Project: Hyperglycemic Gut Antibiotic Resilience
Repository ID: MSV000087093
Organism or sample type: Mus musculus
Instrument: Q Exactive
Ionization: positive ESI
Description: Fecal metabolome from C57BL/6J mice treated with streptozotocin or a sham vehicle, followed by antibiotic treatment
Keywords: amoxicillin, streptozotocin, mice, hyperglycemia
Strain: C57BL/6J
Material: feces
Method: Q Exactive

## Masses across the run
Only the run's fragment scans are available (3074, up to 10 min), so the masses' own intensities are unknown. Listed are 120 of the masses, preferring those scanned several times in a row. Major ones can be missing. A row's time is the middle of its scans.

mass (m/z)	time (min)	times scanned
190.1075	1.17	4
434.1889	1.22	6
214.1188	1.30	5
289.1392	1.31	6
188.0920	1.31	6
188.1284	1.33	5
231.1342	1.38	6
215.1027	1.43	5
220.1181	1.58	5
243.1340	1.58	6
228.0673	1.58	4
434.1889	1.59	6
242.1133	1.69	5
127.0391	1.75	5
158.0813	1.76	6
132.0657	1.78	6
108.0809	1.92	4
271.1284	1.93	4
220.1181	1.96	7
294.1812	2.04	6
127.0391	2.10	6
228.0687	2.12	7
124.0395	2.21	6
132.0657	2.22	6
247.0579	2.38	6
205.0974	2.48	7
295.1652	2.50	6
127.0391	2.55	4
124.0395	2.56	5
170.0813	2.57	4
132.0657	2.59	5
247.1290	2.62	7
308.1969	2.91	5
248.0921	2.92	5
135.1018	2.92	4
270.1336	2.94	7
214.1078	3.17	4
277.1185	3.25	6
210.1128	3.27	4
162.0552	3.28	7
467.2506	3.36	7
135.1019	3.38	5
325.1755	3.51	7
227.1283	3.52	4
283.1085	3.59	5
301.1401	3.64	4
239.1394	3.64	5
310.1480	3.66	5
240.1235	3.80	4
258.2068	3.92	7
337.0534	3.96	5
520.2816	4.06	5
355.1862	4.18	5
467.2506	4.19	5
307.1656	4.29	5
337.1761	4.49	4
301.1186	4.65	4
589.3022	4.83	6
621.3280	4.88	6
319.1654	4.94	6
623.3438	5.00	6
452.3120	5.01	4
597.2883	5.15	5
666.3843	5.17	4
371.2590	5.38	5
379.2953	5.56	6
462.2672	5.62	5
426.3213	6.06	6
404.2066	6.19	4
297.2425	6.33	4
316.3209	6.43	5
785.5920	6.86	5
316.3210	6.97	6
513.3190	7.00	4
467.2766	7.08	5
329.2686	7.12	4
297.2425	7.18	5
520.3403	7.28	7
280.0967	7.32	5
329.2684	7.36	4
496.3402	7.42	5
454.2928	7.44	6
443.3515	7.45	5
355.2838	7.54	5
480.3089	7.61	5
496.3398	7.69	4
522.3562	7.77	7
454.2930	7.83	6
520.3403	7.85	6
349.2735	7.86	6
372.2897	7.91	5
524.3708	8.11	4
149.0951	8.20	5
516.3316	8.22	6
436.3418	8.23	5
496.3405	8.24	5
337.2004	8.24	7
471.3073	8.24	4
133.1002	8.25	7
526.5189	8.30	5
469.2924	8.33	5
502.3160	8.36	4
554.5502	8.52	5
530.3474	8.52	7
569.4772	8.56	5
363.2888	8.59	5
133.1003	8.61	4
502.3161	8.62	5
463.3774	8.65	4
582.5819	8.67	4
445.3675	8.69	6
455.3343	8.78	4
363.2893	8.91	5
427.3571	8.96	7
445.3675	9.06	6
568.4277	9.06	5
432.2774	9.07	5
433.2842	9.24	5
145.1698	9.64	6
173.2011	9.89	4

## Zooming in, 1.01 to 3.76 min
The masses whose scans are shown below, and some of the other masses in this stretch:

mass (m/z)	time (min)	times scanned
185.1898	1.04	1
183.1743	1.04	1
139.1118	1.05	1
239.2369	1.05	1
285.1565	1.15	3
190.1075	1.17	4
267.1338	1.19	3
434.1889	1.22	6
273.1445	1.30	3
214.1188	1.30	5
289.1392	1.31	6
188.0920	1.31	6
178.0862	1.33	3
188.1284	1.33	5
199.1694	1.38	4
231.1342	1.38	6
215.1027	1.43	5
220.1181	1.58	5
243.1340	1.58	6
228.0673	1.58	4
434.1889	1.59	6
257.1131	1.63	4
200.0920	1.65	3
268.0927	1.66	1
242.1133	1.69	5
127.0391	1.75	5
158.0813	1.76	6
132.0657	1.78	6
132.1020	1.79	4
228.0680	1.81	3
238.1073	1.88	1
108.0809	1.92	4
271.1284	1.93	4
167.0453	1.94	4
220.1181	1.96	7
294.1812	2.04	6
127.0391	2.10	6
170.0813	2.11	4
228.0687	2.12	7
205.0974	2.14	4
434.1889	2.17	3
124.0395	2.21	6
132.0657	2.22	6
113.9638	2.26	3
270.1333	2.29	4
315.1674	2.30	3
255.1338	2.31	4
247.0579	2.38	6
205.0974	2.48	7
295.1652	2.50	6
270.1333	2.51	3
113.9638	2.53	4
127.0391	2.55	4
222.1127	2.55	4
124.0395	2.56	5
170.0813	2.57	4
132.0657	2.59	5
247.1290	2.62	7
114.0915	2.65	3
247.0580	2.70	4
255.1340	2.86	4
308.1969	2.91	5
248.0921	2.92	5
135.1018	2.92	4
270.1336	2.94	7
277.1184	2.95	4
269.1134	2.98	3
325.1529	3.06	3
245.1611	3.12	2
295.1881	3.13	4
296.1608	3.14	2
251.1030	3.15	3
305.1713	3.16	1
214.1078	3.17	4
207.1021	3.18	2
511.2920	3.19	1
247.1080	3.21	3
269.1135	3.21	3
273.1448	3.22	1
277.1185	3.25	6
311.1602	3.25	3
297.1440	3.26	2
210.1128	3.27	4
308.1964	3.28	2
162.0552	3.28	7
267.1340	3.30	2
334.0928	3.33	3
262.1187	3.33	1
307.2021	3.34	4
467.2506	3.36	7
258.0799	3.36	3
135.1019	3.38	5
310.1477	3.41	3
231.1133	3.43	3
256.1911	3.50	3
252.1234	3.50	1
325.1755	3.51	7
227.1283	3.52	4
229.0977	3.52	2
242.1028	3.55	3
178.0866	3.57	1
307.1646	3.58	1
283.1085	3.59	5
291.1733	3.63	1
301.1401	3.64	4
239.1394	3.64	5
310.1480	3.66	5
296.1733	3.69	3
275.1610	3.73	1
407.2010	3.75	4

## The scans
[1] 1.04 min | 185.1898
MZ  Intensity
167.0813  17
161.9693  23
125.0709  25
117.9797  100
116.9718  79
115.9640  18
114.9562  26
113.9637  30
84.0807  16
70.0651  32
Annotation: Reads as inorganic or metal-containing ion. A better scan would help confirm this. Confidence 0.78.

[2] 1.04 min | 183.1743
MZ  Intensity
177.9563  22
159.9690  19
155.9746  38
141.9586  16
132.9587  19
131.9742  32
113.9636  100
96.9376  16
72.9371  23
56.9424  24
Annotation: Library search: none. No formula scored well.

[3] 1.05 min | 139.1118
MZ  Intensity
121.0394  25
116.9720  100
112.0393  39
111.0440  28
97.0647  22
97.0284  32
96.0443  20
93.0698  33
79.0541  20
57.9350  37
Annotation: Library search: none. No formula scored well. Mass differences fit C3H6 to 97.0647, C2H6O to 93.0698. Small ions: 97.0647 C6H9O+, 93.0698 C7H9+, 79.0541 C6H7+.

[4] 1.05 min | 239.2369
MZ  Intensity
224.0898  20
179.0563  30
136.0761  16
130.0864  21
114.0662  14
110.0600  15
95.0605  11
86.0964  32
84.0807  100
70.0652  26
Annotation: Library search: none. No formula scored well.

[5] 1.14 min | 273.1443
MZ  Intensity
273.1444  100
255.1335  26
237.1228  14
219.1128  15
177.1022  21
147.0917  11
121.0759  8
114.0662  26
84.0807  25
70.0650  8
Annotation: Likely formula C12H20N2O5 ([M+H]+, ion C12H21N2O5+). Confidence 0.99. Likely class: Diazines.
Peak formulas, by exact mass: 273.1444 C12H21N2O5+ (precursor); 255.1335 C12H19N2O4+; 237.1228 C12H17N2O3+; 219.1128 C12H15N2O2+; 177.1022 C10H13N2O+; 147.0917 C9H11N2+; 121.0759 C7H9N2+; 84.0807 C5H10N+; 70.0650 C4H8N+
Chance of each structure for C12H20N2O5 [M+H]+: 0.26 4-[5-(3,4-dihydroxybutyl)pyrazin-2-yl]butane-1,2,3-triol, OCC(O)CCc1cnc(CC(O)C(O)CO)cn1; 0.74 something else

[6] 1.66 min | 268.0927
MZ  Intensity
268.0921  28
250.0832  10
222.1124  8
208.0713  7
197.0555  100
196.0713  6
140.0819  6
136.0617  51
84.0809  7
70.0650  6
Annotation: Likely formula C11H13N3O5 ([M+H]+, ion C11H14N3O5+). Confidence 0.73.
Peak formulas, by exact mass: 268.0921 C11H14N3O5+ (precursor); 208.0713 C9H10N3O3+; 197.0555 C8H9N2O4+; 196.0713 C8H10N3O3+; 140.0819 C6H10N3O+; 84.0809 C5H10N+; 70.0650 C4H8N+

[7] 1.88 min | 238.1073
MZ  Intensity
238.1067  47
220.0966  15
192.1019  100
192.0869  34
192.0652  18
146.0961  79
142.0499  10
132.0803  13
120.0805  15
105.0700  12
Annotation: Tentatively 1-carboxyethylphenylalanine, CC(NC(Cc1ccccc1)C(=O)O)C(=O)O or a related isomer (C12H15NO4, [M+H]+). Confidence 0.55.
Peak formulas, by exact mass: 238.1067 C12H16NO4+ (precursor); 220.0966 C12H14NO3+; 192.1019 C11H14NO2+; 192.0652 C10H10NO3+; 146.0961 C10H12N+; 142.0499 C6H8NO3+; 132.0803 C9H10N+; 120.0805 C8H10N+; 105.0700 C8H9+
Chance of each structure for C12H15NO4 [M+H]+: 0.27 1-carboxyethylphenylalanine, CC(NC(Cc1ccccc1)C(=O)O)C(=O)O; 0.73 something else

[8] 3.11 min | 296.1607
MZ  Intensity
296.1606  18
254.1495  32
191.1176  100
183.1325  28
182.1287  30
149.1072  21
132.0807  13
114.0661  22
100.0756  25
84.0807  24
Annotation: Ion C14H22N3O4+; neutral C14H21N3O4, RDBE 6; structure open.
Peak formulas, by exact mass: 296.1606 C14H22N3O4+ (precursor); 254.1495 C12H20N3O3+; 191.1176 C11H15N2O+; 182.1287 C9H16N3O+; 149.1072 C9H13N2+; 132.0807 C9H10N+; 114.0661 C4H8N3O+; 100.0756 C5H10NO+; 84.0807 C5H10N+

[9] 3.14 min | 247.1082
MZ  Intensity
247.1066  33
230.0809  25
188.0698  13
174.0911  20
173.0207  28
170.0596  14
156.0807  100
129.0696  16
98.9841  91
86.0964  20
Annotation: Likely formula C13H14N2O3 ([M+H]+, ion C13H15N2O3+). Confidence 0.96.
Peak formulas, by exact mass: 247.1066 C13H15N2O3+ (precursor); 230.0809 C13H12NO3+; 188.0698 C11H10NO2+; 174.0911 C11H12NO+; 170.0596 C11H8NO+; 156.0807 C11H10N+; 129.0696 C10H9+
Chance of each structure for C13H14N2O3 [M+H]+: 0.30 O=C(O)C1Cc2c([nH]c3ccccc23)C(CO)N1; 0.04 N-Acetyltryptophan, CC(=O)NC(Cc1c[nH]c2ccccc12)C(=O)O; 0.66 something else

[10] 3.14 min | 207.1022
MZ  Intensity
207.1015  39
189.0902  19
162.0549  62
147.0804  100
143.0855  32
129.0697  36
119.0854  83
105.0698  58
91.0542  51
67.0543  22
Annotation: Ion formula C12H15O3+; adduct and structure open. Confidence 1.00.
Peak formulas, by exact mass: 207.1015 C12H15O3+ (precursor); 189.0902 C12H13O2+; 147.0804 C10H11O+; 143.0855 C11H11+; 129.0697 C10H9+; 119.0854 C9H11+; 105.0698 C8H9+; 91.0542 C7H7+; 67.0543 C5H7+

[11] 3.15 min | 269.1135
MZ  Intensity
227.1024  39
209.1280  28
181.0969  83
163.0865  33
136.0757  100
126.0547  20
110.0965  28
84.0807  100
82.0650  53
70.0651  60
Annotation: Likely formula C12H16N2O5 ([M+H]+, ion C12H17N2O5+). Confidence 0.76.
Peak formulas, by exact mass: 227.1024 C10H15N2O4+; 181.0969 C9H13N2O2+; 163.0865 C9H11N2O+; 136.0757 C8H10NO+; 126.0547 C6H8NO2+; 110.0965 C7H12N+; 84.0807 C5H10N+; 82.0650 C5H8N+; 70.0651 C4H8N+

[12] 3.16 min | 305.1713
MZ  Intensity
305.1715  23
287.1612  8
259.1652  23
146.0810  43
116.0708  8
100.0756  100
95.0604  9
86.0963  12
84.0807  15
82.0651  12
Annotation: Likely formula C13H24N2O6 ([M+H]+, ion C13H25N2O6+). Confidence 0.98.
Peak formulas, by exact mass: 305.1715 C13H25N2O6+ (precursor); 287.1612 C13H23N2O5+; 259.1652 C12H23N2O4+; 146.0810 C6H12NO3+; 116.0708 C5H10NO2+; 100.0756 C5H10NO+; 95.0604 C5H7N2+; 86.0963 C5H12N+; 84.0807 C5H10N+; 82.0651 C5H8N+
Chance of each structure for C13H24N2O6 [M+H]+: 0.05 CCC(C)C(NC(=O)C(NC(C)C(=O)O)C(C)O)C(=O)O (in silico); 0.05 CCC(C)C(NC(=O)C(C)NC(C(=O)O)C(C)O)C(=O)O (in silico); 0.90 something else

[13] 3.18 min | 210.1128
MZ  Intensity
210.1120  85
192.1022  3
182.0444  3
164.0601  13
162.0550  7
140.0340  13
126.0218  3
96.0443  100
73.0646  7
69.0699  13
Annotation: Best ion formula, uncertain: C11H16NO3+. Confidence 0.76.
Peak formulas, by exact mass: 210.1120 C11H16NO3+ (precursor); 162.0550 C9H8NO2+; 140.0340 C6H6NO3+; 96.0443 C5H6NO+; 73.0646 C4H9O+; 69.0699 C5H9+
Chance of each structure for C11H15NO3 [M+H]+: 0.14 2-(3-hydroxypyridin-1-ium-1-yl)-4-methylpentanoate, CC(C)CC(C(=O)[O-])[n+]1cccc(O)c1; 0.86 something else

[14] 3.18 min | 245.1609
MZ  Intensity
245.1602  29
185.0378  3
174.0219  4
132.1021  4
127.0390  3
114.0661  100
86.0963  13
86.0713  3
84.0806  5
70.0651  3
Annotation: Likely formula C10H20N4O3 ([M+H]+, ion C10H21N4O3+). Confidence 0.96. Likely class: Carboxylic acids and derivatives.
Peak formulas, by exact mass: 245.1602 C10H21N4O3+ (precursor); 132.1021 C6H14NO2+; 114.0661 C4H8N3O+; 86.0963 C5H12N+; 84.0806 C5H10N+
Chance of each structure for C10H20N4O3 [M+H]+: 0.11 CCC(C)C(NC(=O)CN(C)C(=N)N)C(=O)O; 0.10 CC(C)CC(NC(=O)CN(C)C(=N)N)C(=O)O; 0.79 something else

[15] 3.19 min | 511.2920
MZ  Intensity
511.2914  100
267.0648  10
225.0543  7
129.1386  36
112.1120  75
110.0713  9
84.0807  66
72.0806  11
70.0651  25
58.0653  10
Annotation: Best ion formula, uncertain: C28H39N4O5+. This ion alone may not settle the call. Confidence 0.74.
Peak formulas, by exact mass: 511.2914 C28H39N4O5+ (precursor); 267.0648 C16H11O4+; 225.0543 C14H9O3+; 129.1386 C7H17N2+; 112.1120 C7H14N+; 110.0713 C5H8N3+; 84.0807 C5H10N+; 72.0806 C4H10N+; 70.0651 C4H8N+; 58.0653 C3H8N+

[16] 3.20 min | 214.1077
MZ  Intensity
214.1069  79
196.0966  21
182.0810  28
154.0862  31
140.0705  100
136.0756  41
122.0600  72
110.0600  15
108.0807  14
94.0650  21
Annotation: Likely formula C10H15NO4 ([M+H]+, ion C10H16NO4+). Confidence 0.89.
Peak formulas, by exact mass: 214.1069 C10H16NO4+ (precursor); 196.0966 C10H14NO3+; 182.0810 C9H12NO3+; 154.0862 C8H12NO2+; 140.0705 C7H10NO2+; 136.0756 C8H10NO+; 122.0600 C7H8NO+; 110.0600 C6H8NO+; 108.0807 C7H10N+; 94.0650 C6H8N+

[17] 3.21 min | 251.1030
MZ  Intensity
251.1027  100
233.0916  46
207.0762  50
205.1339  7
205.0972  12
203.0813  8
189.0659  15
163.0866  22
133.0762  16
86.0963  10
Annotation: Ion formula C12H15N2O4+; adduct and structure open. Confidence 1.00.
Peak formulas, by exact mass: 251.1027 C12H15N2O4+ (precursor); 233.0916 C12H13N2O3+; 207.0762 C10H11N2O3+; 205.0972 C11H13N2O2+; 203.0813 C11H11N2O2+; 189.0659 C10H9N2O2+; 163.0866 C9H11N2O+; 133.0762 C8H9N2+

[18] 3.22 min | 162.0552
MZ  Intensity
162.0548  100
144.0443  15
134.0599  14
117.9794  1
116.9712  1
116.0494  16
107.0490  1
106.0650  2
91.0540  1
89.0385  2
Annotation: Ion formula C9H8NO2+; adduct and structure open. Confidence 1.00. Likely class: Quinolines and derivatives.
Peak formulas, by exact mass: 162.0548 C9H8NO2+ (precursor); 144.0443 C9H6NO+; 134.0599 C8H8NO+; 116.0494 C8H6N+; 107.0490 C7H7O+; 106.0650 C7H8N+; 91.0540 C7H7+; 89.0385 C7H5+

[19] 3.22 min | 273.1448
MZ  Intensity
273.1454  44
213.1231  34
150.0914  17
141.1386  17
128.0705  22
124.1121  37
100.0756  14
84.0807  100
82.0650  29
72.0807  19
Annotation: Best ion formula, uncertain: C12H21N2O5+. Confidence 0.78.
Peak formulas, by exact mass: 273.1454 C12H21N2O5+ (precursor); 213.1231 C10H17N2O3+; 150.0914 C9H12NO+; 141.1386 C8H17N2+; 128.0705 C6H10NO2+; 124.1121 C8H14N+; 100.0756 C5H10NO+; 84.0807 C5H10N+; 82.0650 C5H8N+; 72.0807 C4H10N+

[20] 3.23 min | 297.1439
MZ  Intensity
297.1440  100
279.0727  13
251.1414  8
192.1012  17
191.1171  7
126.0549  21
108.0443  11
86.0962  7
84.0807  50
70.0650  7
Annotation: Likely formula C14H20N2O5 ([M+H]+, ion C14H21N2O5+). Confidence 0.90.
Peak formulas, by exact mass: 297.1440 C14H21N2O5+ (precursor); 192.1012 C11H14NO2+; 191.1171 C11H15N2O+; 126.0549 C6H8NO2+; 108.0443 C6H6NO+; 86.0962 C5H12N+; 84.0807 C5H10N+; 70.0650 C4H8N+

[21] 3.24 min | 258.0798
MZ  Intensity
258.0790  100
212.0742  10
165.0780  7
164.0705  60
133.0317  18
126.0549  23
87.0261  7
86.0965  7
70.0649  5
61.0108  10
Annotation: Likely formula C11H15NO4S ([M+H]+, ion C11H16NO4S+). Confidence 0.98.
Peak formulas, by exact mass: 258.0790 C11H16NO4S+ (precursor); 212.0742 C10H14NO2S+; 165.0780 C9H11NO2+•; 164.0705 C9H10NO2+; 133.0317 C5H9O2S+; 126.0549 C6H8NO2+; 87.0261 C4H7S+; 86.0965 C5H12N+; 70.0649 C4H8N+; 61.0108 C2H5S+
Chance of each structure for C11H15NO4S [M+H]+: 0.18 CSCCC(C(=O)O)n1ccc(=O)c(O)c1C; 0.07 CSCCC(C(=O)O)n1c(C)cc(O)cc1=O; 0.04 CSCCC(Nc1cc(O)cc(O)c1)C(=O)O (in silico); 0.71 something else

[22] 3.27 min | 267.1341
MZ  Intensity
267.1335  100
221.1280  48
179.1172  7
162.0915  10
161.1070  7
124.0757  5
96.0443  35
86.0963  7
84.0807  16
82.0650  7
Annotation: Likely formula C13H18N2O4 ([M+H]+, ion C13H19N2O4+). Confidence 0.76.
Peak formulas, by exact mass: 267.1335 C13H19N2O4+ (precursor); 221.1280 C12H17N2O2+; 179.1172 C10H15N2O+; 162.0915 C10H12NO+; 161.1070 C10H13N2+; 124.0757 C7H10NO+; 96.0443 C5H6NO+; 86.0963 C5H12N+; 84.0807 C5H10N+; 82.0650 C5H8N+

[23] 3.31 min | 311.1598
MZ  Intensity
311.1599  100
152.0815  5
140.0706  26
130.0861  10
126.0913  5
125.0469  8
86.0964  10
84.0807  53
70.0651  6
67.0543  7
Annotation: Likely formula C15H22N2O5 ([M+H]+, ion C15H23N2O5+). Confidence 0.95. Likely class: Carboxylic acids and derivatives.
Peak formulas, by exact mass: 311.1599 C15H23N2O5+ (precursor); 140.0706 C7H10NO2+; 130.0861 C6H12NO2+; 126.0913 C7H12NO+; 125.0469 C6H7NO2+•; 86.0964 C5H12N+; 84.0807 C5H10N+; 70.0651 C4H8N+; 67.0543 C5H7+
Chance of each structure for C15H22N2O5 [M+H]+: 0.07 COc1cn(CCCCC(NC(C)=O)C(=O)O)c(C)cc1=O (in silico); 0.03 CCc1c(O)c(=O)ccn1CCCCC(NC(C)=O)C(=O)O (in silico); 0.90 something else

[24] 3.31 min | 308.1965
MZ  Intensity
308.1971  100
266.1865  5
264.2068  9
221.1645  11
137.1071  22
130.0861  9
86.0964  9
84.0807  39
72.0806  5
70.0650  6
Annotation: Best ion formula, uncertain: C16H26N3O3+. Confidence 0.78.
Peak formulas, by exact mass: 308.1971 C16H26N3O3+ (precursor); 266.1865 C14H24N3O2+; 264.2068 C15H26N3O+; 221.1645 C13H21N2O+; 137.1071 C8H13N2+; 130.0861 C6H12NO2+; 86.0964 C5H12N+; 84.0807 C5H10N+; 72.0806 C4H10N+; 70.0650 C4H8N+

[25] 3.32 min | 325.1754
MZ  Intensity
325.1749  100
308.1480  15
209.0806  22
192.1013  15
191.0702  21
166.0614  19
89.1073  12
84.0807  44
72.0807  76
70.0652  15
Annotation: Likely formula C16H24N2O5 ([M+H]+, ion C16H25N2O5+). Confidence 0.71.
Peak formulas, by exact mass: 325.1749 C16H25N2O5+ (precursor); 308.1480 C16H22NO5+; 209.0806 C11H13O4+; 192.1013 C11H14NO2+; 191.0702 C11H11O3+; 166.0614 C9H10O3+•; 89.1073 C4H13N2+; 84.0807 C5H10N+; 72.0807 C4H10N+; 70.0652 C4H8N+

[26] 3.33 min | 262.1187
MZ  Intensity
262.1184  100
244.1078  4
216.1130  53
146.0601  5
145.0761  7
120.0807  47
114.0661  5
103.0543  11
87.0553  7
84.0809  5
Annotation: Likely formula C13H15N3O3 ([M+H]+, ion C13H16N3O3+). Confidence 0.85.
Peak formulas, by exact mass: 262.1184 C13H16N3O3+ (precursor); 244.1078 C13H14N3O2+; 216.1130 C12H14N3O+; 146.0601 C9H8NO+; 145.0761 C9H9N2+; 120.0807 C8H10N+; 114.0661 C4H8N3O+; 103.0543 C8H7+; 87.0553 C3H7N2O+; 84.0809 C5H10N+

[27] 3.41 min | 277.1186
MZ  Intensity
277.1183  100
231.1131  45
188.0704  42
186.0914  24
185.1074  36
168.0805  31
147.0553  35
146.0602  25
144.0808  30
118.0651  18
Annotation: Likely formula C14H16N2O4 ([M+H]+, ion C14H17N2O4+). Confidence 0.93.
Peak formulas, by exact mass: 277.1183 C14H17N2O4+ (precursor); 231.1131 C13H15N2O2+; 188.0704 C11H10NO2+; 186.0914 C12H12NO+; 185.1074 C12H13N2+; 168.0805 C12H10N+; 147.0553 C8H7N2O+; 146.0602 C9H8NO+; 144.0808 C10H10N+; 118.0651 C8H8N+

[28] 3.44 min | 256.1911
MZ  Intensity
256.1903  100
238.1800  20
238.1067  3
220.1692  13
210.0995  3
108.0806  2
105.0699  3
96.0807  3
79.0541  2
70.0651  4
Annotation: Ion formula C14H26NO3+; adduct and structure open. Confidence 1.00.
Peak formulas, by exact mass: 256.1903 C14H26NO3+ (precursor); 238.1800 C14H24NO2+; 220.1692 C14H22NO+; 108.0806 C7H10N+; 105.0699 C8H9+; 96.0807 C6H10N+; 79.0541 C6H7+; 70.0651 C4H8N+

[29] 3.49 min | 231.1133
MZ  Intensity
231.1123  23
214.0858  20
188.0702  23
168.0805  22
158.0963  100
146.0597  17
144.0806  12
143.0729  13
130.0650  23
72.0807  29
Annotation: Level 3: C13H14N2O2 | [M+H]+ | Tetrahydroharman-3-carboxylic acid or isomer | CC1NC(C(=O)O)Cc2c1[nH]c1ccccc21.
Peak formulas, by exact mass: 231.1123 C13H15N2O2+ (precursor); 214.0858 C13H12NO2+; 188.0702 C11H10NO2+; 168.0805 C12H10N+; 158.0963 C11H12N+; 146.0597 C9H8NO+; 144.0806 C10H10N+; 143.0729 C10H9N+•; 130.0650 C9H8N+

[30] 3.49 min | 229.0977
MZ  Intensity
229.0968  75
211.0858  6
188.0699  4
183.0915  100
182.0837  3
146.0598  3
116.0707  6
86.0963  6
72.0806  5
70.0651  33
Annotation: Best ion formula, uncertain: C13H13N2O2+. Confidence 0.76.
Peak formulas, by exact mass: 229.0968 C13H13N2O2+ (precursor); 211.0858 C13H11N2O+; 183.0915 C12H11N2+; 70.0651 C4H8N+
Chance of each structure for C13H12N2O2 [M+H]+: 0.32 CC1=NC(C(=O)O)Cc2c1[nH]c1ccccc21; 0.68 something else

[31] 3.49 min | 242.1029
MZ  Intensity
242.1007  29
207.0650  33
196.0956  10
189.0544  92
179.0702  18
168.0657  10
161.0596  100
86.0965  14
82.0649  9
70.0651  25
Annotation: Ion formula C11H16NO5+; adduct and structure open. Confidence 1.00.
Peak formulas, by exact mass: 242.1007 C11H16NO5+ (precursor); 207.0650 C11H11O4+; 189.0544 C11H9O3+; 179.0702 C10H11O3+; 168.0657 C8H10NO3+; 161.0596 C10H9O2+

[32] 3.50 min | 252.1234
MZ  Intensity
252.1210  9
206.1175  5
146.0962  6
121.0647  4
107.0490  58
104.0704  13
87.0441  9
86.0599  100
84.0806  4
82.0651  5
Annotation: Likely formula C13H17NO4 ([M+H]+, ion C13H18NO4+). Confidence 0.95. Likely class: Carboxylic acids and derivatives.
Peak formulas, by exact mass: 252.1210 C13H18NO4+ (precursor); 206.1175 C12H16NO2+; 146.0962 C10H12N+; 107.0490 C7H7O+; 104.0704 C4H10NO2+; 87.0441 C4H7O2+; 86.0599 C4H8NO+; 82.0651 C5H8N+
Chance of each structure for C13H17NO4 [M+H]+: 0.21 O=C(O)CCCNC(=O)CCc1ccc(O)cc1 (in silico); 0.79 something else

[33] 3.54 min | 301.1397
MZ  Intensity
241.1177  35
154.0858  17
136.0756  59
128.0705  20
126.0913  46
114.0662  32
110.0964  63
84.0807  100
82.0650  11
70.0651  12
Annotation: Ion formula C13H21N2O6+; adduct and structure open. This ion alone may not settle the call. Confidence 0.94.
Peak formulas, by exact mass: 241.1177 C11H17N2O4+; 154.0858 C8H12NO2+; 136.0756 C8H10NO+; 128.0705 C6H10NO2+; 126.0913 C7H12NO+; 110.0964 C7H12N+; 84.0807 C5H10N+; 82.0650 C5H8N+; 70.0651 C4H8N+

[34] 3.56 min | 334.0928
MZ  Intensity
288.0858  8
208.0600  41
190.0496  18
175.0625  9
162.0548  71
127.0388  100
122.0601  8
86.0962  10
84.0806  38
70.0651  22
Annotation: Formula C16H15NO7 ([M+H]+), rings plus double bonds: 10. No structure assigned.
Peak formulas, by exact mass: 288.0858 C15H14NO5+; 208.0600 C10H10NO4+; 190.0496 C10H8NO3+; 162.0548 C9H8NO2+; 127.0388 C6H7O3+; 122.0601 C7H8NO+; 84.0806 C5H10N+; 70.0651 C4H8N+

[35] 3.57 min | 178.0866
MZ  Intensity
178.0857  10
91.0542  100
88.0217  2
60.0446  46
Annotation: Ion formula C10H12NO2+; adduct and structure open. Confidence 1.00. Likely class: Benzene and substituted derivatives.
Peak formulas, by exact mass: 178.0857 C10H12NO2+ (precursor); 91.0542 C7H7+; 60.0446 C2H6NO+

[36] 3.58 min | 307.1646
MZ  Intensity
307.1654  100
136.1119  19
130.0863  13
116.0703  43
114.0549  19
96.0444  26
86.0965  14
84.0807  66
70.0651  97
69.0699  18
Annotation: This mass peaks at the same time as that of scan 25, and the two masses fit one molecule, C16H24N2O5, as [M+H]+ there and [M+H-H2O]+ here. The ion is then C16H23N2O4+.
Peak formulas, by exact mass: 307.1654 C16H23N2O4+ (precursor); 136.1119 C9H14N+; 130.0863 C6H12NO2+; 116.0703 C5H10NO2+; 114.0549 C5H8NO2+; 96.0444 C5H6NO+; 86.0965 C5H12N+; 84.0807 C5H10N+; 70.0651 C4H8N+; 69.0699 C5H9+

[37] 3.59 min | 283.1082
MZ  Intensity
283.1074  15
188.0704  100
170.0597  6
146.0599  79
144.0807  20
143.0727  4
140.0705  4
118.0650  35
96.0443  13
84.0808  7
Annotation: Ion formula C16H15N2O3+; adduct and structure open. Confidence 0.94.
Peak formulas, by exact mass: 283.1074 C16H15N2O3+ (precursor); 188.0704 C11H10NO2+; 170.0597 C11H8NO+; 146.0599 C9H8NO+; 144.0807 C10H10N+; 118.0650 C8H8N+; 96.0443 C5H6NO+
Chance of each structure for C16H15N2O3 [M]+: 0.23 O=C(O)C(Cc1c[nH]c2ccccc12)[n+]1cccc(O)c1 (in silico); 0.77 something else

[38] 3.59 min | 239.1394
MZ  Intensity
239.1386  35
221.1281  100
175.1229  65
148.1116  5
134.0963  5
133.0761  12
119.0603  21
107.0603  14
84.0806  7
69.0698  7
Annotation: Likely formula C12H18N2O3 ([M+H]+, ion C12H19N2O3+). Confidence 0.76.
Peak formulas, by exact mass: 239.1386 C12H19N2O3+ (precursor); 221.1281 C12H17N2O2+; 175.1229 C11H15N2+; 148.1116 C10H14N+; 134.0963 C9H12N+; 133.0761 C8H9N2+; 119.0603 C7H7N2+; 107.0603 C6H7N2+; 84.0806 C5H10N+; 69.0698 C5H9+

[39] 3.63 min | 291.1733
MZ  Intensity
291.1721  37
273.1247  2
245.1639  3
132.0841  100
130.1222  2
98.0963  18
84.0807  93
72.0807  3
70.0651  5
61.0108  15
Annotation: Likely formula C13H26N2O3S ([M+H]+, ion C13H27N2O3S+). Confidence 0.96. Likely class: Carboxylic acids and derivatives.
Peak formulas, by exact mass: 291.1721 C13H27N2O3S+ (precursor); 132.0841 C6H14NS+; 98.0963 C6H12N+; 84.0807 C5H10N+; 70.0651 C4H8N+; 61.0108 C2H5S+

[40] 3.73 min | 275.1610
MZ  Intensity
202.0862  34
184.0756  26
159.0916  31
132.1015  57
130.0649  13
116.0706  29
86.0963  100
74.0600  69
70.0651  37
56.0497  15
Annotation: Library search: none. Candidate ion formulas, none certain: C12H23N2O5+, score 0.08. Small ions: 116.0706 C5H10NO2+, 86.0963 C5H12N+, 74.0600 C3H8NO+, 70.0651 C4H8N+, 56.0497 C3H6N+. Often a marker: 70.0651 (proline immonium); isomers are possible.

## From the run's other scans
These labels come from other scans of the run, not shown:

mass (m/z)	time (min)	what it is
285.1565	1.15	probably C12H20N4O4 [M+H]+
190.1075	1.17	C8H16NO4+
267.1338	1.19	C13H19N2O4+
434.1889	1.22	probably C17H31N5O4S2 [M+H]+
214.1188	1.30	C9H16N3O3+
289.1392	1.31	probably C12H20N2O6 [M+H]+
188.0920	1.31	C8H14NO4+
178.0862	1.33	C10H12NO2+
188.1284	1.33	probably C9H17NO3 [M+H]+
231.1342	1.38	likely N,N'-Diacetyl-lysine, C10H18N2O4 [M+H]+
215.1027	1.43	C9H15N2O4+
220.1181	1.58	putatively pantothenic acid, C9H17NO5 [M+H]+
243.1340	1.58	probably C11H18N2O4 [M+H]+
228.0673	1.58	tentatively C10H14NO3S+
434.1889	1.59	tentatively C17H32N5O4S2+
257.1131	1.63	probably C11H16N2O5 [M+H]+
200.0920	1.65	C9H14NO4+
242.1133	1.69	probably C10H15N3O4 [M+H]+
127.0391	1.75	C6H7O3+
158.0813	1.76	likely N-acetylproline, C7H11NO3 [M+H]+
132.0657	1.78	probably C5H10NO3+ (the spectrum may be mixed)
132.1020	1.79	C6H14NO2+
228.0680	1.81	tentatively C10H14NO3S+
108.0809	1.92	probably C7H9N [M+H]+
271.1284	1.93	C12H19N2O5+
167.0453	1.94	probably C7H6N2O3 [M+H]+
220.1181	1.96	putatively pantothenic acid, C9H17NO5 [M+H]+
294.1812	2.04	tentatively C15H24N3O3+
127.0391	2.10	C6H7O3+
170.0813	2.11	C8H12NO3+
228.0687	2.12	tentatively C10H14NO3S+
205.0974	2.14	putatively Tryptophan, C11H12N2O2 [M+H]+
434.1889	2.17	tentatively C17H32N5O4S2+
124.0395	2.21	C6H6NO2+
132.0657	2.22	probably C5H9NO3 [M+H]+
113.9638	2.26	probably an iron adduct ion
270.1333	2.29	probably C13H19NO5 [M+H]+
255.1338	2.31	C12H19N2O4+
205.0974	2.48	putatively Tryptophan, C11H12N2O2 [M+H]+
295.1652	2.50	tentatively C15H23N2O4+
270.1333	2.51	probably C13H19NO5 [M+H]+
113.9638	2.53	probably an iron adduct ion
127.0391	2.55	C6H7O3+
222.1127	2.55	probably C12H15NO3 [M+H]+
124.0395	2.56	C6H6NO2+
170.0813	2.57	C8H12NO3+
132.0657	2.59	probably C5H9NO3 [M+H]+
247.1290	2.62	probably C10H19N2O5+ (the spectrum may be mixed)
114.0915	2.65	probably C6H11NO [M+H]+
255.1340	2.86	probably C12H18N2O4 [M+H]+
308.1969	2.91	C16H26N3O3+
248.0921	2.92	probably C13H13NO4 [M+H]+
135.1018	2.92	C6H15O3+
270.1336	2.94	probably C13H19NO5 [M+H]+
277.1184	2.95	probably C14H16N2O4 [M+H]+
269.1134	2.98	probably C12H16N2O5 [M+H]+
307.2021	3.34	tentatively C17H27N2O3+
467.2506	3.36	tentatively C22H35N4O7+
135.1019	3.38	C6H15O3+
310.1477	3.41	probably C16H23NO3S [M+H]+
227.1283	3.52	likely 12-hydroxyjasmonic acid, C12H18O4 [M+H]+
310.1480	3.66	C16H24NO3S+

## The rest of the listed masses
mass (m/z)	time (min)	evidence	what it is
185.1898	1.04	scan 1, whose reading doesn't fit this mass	not assigned
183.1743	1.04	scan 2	not assigned
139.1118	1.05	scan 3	not assigned
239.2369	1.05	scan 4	not assigned
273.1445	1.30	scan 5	probably C12H20N2O5 [M+H]+
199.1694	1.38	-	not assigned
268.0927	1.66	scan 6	probably C11H13N3O5 [M+H]+
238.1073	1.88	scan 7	tentatively 1-carboxyethylphenylalanine or an isomer, C12H15NO4 [M+H]+
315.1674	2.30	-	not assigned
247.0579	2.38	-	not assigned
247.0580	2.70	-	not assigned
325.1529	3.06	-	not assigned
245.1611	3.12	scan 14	probably C10H20N4O3 [M+H]+
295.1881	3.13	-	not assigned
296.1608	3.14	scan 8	C14H22N3O4+
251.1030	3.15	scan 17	C12H15N2O4+
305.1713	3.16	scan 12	probably C13H24N2O6 [M+H]+
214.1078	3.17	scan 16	probably C10H15NO4 [M+H]+
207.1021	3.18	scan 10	C12H15O3+
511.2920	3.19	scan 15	tentatively C28H39N4O5+
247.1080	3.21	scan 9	probably C13H14N2O3 [M+H]+
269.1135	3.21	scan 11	probably C12H16N2O5 [M+H]+
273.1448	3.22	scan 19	tentatively C12H21N2O5+
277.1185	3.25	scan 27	probably C14H16N2O4 [M+H]+
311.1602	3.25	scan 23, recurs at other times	probably C15H22N2O5 [M+H]+ (perhaps background, or a peak's tail)
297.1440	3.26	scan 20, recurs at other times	probably C14H20N2O5 [M+H]+ (perhaps background, or a peak's tail)
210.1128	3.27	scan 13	tentatively C11H16NO3+
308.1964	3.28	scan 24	tentatively C16H26N3O3+
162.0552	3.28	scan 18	C9H8NO2+
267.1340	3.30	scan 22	probably C13H18N2O4 [M+H]+
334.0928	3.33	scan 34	probably C16H15NO7 [M+H]+
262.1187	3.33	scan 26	probably C13H15N3O3 [M+H]+
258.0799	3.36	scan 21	probably C11H15NO4S [M+H]+
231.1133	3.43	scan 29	tentatively Tetrahydroharman-3-carboxylic acid or an isomer, C13H14N2O2 [M+H]+
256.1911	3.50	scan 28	C14H26NO3+
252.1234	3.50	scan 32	probably C13H17NO4 [M+H]+
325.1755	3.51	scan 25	probably C16H24N2O5 [M+H]+
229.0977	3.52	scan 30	tentatively C13H13N2O2+
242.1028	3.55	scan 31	C11H16NO5+
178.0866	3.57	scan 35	C10H12NO2+
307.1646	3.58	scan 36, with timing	probably [M+H-H2O]+ of the molecule that gives 325.1755 (C16H24N2O5)
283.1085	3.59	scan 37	C16H15N2O3+
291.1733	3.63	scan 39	probably C13H26N2O3S [M+H]+
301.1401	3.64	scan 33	probably C13H21N2O6+
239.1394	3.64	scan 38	probably C12H18N2O3 [M+H]+
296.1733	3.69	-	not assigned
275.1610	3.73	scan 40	not assigned
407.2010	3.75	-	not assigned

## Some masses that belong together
- At 3.51 min, 2 masses probably come from one molecule, C16H24N2O5: 325.1755 [M+H]+ and 307.1646 [M+H-H2O]+.